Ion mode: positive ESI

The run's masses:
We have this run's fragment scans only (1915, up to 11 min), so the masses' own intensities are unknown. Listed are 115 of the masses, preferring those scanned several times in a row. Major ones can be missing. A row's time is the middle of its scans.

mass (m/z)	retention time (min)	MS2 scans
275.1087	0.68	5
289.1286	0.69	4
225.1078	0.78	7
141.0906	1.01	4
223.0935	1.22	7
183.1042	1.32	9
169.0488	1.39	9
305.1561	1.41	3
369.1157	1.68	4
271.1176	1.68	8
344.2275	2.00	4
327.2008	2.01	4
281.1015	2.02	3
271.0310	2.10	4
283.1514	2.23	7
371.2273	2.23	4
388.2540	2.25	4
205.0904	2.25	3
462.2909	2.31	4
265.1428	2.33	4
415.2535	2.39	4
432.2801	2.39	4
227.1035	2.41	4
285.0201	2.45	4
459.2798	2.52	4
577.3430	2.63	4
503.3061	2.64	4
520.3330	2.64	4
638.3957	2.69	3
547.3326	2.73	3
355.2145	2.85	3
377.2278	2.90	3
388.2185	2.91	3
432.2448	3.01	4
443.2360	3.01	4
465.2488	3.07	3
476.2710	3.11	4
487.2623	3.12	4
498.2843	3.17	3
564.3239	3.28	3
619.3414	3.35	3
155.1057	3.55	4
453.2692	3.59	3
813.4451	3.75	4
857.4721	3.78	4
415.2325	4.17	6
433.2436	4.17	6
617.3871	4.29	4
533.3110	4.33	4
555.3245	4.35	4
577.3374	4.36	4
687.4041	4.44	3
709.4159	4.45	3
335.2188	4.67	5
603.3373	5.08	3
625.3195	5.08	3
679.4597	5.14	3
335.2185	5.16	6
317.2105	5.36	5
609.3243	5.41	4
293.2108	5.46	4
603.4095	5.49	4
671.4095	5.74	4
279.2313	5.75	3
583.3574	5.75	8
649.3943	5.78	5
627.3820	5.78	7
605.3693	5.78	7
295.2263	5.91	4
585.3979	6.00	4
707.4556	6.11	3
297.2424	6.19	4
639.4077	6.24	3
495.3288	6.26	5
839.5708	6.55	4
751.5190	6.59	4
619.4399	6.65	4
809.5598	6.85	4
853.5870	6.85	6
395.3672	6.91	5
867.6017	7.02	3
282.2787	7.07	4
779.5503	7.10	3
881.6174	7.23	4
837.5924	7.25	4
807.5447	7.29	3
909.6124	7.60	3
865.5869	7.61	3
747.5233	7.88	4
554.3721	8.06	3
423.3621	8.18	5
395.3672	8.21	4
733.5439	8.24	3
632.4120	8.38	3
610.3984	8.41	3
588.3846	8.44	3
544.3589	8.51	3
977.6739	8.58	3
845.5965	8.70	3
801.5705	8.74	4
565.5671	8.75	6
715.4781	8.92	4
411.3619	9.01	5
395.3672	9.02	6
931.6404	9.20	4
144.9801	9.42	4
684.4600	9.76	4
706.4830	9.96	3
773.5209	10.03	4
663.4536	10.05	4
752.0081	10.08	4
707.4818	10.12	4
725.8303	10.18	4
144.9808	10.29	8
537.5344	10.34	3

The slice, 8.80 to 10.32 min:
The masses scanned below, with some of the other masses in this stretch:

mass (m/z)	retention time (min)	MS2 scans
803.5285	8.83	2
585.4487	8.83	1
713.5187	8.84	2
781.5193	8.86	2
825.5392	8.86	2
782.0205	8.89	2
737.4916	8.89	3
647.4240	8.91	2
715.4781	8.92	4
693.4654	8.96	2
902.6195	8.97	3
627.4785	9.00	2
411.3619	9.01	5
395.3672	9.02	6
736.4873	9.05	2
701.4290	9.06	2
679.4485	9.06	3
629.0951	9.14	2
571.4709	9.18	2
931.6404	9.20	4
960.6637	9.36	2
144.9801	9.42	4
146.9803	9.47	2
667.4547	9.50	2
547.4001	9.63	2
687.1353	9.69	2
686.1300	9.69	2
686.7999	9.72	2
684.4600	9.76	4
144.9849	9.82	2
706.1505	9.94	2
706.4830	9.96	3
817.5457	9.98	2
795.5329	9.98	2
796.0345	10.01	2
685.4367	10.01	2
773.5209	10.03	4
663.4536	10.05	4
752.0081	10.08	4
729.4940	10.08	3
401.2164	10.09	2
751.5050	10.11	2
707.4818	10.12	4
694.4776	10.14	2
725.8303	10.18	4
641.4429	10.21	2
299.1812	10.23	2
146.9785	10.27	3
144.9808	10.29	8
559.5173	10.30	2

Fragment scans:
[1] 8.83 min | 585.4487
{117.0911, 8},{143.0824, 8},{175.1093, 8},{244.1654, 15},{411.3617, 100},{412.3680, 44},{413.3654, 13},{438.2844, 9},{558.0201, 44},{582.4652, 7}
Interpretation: Fragments with one fitting formula: 117.0911 C6H13O2+. No formula scored well. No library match.

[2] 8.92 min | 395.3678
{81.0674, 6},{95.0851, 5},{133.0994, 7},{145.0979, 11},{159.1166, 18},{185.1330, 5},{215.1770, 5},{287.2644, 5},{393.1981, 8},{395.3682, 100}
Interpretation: Fragments with one fitting formula: 159.1166 C12H15+, 95.0851 C7H11+. No formula scored well. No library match.

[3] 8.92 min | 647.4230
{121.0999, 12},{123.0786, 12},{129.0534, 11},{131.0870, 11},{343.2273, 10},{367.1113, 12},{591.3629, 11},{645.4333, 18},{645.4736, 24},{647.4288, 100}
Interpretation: Fragments with one fitting formula: 121.0999 C9H13+. No formula scored well. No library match.

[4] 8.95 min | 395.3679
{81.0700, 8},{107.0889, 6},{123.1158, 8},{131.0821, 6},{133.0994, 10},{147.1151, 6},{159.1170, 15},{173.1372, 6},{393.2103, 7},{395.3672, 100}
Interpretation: Ion formula probably C29H47+.

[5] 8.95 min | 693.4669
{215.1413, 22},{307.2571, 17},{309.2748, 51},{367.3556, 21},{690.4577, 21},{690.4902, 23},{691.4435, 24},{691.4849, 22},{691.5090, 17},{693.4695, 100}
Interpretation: No formula scored well. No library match.

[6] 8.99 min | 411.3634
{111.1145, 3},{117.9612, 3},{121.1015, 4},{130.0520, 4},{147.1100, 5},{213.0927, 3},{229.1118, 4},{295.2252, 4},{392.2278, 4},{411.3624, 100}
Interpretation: Ion formula probably C29H47O+. A better scan would help confirm this.

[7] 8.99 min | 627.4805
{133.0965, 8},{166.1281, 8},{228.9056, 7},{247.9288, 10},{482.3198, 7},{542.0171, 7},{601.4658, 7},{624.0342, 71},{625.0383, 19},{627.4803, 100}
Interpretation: Fragments with one fitting formula: 133.0965 C5H13N2O2+. No formula scored well. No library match.

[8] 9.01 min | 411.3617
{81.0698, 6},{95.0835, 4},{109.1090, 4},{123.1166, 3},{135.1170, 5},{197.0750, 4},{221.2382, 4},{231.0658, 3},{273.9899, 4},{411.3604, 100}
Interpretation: Ion formula probably C29H47O+.

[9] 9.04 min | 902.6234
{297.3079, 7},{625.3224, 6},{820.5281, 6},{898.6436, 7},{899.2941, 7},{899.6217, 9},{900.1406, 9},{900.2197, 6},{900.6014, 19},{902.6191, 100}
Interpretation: No formula scored well. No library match.

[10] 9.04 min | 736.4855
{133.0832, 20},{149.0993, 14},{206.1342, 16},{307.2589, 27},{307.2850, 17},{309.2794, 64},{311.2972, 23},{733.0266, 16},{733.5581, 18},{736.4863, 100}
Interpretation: No formula scored well. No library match.

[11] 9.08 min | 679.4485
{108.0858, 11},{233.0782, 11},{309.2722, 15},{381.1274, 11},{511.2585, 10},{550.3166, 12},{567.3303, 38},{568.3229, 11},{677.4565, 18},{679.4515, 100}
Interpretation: No formula scored well. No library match.

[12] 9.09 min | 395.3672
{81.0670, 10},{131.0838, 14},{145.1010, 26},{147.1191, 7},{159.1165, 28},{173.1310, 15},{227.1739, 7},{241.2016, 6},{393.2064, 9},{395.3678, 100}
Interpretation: Tentative formulas, best first: C29H47+ 0.57. If C29H47+: assigned ions: 173.1310 C13H17+, 159.1165 C12H15+, 145.1010 C11H13+. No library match.

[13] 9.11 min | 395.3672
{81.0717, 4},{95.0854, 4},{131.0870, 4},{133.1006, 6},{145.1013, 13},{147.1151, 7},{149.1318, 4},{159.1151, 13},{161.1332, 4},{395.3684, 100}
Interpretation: Fragments with one fitting formula: 149.1318 C11H17+, 133.1006 C10H13+, 95.0854 C7H11+. No formula scored well. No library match.

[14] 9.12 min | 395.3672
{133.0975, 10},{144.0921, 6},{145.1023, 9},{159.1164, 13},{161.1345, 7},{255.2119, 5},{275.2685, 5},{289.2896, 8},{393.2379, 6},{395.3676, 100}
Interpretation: Fragments with one fitting formula: 159.1164 C12H15+. No formula scored well. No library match.

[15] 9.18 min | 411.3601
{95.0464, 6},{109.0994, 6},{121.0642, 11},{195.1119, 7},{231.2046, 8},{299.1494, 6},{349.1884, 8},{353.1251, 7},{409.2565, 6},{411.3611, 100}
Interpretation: Ion formula probably C29H47O+. A better scan would help confirm this.

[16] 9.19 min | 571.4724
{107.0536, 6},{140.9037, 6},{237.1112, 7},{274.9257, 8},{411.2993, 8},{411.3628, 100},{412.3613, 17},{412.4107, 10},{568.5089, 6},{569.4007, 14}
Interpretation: Ion formula probably C37H63O4+. A better scan would help confirm this.

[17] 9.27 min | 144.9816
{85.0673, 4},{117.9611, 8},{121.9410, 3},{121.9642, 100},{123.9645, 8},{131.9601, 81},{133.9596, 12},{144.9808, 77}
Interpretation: Reads as inorganic or metal-containing ion. Confidence 0.80.

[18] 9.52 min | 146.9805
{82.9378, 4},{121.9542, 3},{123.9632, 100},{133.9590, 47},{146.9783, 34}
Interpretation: Reads as inorganic or metal-containing ion. Confidence 0.65.

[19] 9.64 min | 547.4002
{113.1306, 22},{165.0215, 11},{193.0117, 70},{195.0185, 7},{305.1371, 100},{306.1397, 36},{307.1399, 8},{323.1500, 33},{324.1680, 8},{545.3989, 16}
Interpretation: C33H55O6+; most likely C33H54O6 as [M+H]+. No structure assigned. A better scan would help confirm this. Confidence 0.77.
Annotated peaks:
- 193.0117 = C9H5O5+
- 305.1371 = C17H21O5+
Possible structures for C33H54O6 [M+H]+ (probability):
- 29% Tris(2-ethylhexyl)trimellitate, CCCCC(CC)COC(=O)c1ccc(C(=O)OCC(CC)CCCC)c(C(=O)OCC(CC)CCCC)c1
- 22% trioctyl benzene-1,2,4-tricarboxylate, CCCCCCCCOC(=O)c1ccc(C(=O)OCCCCCCCC)c(C(=O)OCCCCCCCC)c1
- 49% none of these

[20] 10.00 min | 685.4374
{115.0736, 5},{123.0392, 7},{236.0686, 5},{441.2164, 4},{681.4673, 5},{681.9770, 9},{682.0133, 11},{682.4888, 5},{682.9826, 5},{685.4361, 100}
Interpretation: Composition C42H63NaO4P+; not identified further. Another ion of the same compound would help confirm this.

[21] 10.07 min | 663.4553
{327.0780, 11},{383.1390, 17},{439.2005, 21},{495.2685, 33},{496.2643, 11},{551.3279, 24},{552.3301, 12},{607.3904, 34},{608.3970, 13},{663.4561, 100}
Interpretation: Neutral formula C42H63O4P ([M+H]+); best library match Tris(2,4-di-tert-butylphenyl)phosphate, SMILES CC(C)(C)c1ccc(OP(=O)(Oc2ccc(C(C)(C)C)cc2C(C)(C)C)Oc2ccc(C(C)(C)C)cc2C(C)(C)C)c(C(C)(C)C)c1. Compound class: Organic acids and derivatives > Organic phosphoric acids and derivatives.
Annotated peaks:
- 383.1390 = C22H24O4P+
- 439.2005 = C26H32O4P+
- 551.3279 = C34H48O4P+
- 607.3904 = C38H56O4P+
- 608.3970 = C38H57O4P+•
- 663.4561 = C42H64O4P+ (precursor)

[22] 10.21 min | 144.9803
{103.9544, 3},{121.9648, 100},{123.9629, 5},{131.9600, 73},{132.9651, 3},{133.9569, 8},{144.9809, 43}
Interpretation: Reads as inorganic or metal-containing ion. Confidence 0.80.

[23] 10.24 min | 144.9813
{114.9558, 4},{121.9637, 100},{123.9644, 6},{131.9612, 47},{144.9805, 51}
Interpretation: Reads as inorganic or metal-containing ion. Confidence 0.80.

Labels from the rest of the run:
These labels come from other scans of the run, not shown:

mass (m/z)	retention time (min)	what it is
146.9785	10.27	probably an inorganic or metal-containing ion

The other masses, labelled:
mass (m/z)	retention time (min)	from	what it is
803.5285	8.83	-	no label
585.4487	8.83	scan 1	no label
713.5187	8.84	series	probably a PEG-type polymer or detergent, one of a series with steps of C2H4O
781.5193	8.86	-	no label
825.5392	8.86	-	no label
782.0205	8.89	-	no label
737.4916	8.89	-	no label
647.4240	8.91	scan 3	no label
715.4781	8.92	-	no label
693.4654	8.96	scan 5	no label
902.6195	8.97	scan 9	no label
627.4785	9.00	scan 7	no label
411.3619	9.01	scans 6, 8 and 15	tentatively C29H47O+
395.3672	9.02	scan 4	tentatively C29H47+
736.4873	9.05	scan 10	no label
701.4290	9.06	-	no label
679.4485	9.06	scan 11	no label
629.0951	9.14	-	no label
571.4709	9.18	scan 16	tentatively C37H63O4+
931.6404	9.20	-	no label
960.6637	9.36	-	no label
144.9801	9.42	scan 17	probably an inorganic or metal-containing ion
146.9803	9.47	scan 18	probably an inorganic or metal-containing ion
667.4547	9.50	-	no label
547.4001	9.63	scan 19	probably C33H54O6 [M+H]+
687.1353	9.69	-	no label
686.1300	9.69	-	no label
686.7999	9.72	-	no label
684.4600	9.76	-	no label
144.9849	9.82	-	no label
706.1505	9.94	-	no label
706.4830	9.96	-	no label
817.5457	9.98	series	probably a PEG-type polymer or detergent, one of a series with steps of C2H4O
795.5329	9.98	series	probably a PEG-type polymer or detergent, one of a series with steps of C2H4O
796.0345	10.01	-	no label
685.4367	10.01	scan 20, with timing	probably [M+Na]+ of the molecule that gives 663.4536 (putatively Tris(2,4-di-tert-butylphenyl)phosphate), usually a lab contaminant
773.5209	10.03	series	probably a PEG-type polymer or detergent, one of a series with steps of C2H4O
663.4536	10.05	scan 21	putatively Tris(2,4-di-tert-butylphenyl)phosphate, C42H63O4P [M+H]+, usually a lab contaminant
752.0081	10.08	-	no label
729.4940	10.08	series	probably a PEG-type polymer or detergent, one of a series with steps of C2H4O
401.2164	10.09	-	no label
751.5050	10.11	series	probably a PEG-type polymer or detergent, one of a series with steps of C2H4O
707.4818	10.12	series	probably a PEG-type polymer or detergent, one of a series with steps of C2H4O
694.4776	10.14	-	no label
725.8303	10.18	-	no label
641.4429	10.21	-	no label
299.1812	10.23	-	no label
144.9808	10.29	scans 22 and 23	probably an inorganic or metal-containing ion
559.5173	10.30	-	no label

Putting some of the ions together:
- At 10.05 min, 2 masses probably come from one molecule, putatively Tris(2,4-di-tert-butylphenyl)phosphate (C42H63O4P), usually a lab contaminant: 663.4536 [M+H]+ and 685.4367 [M+Na]+.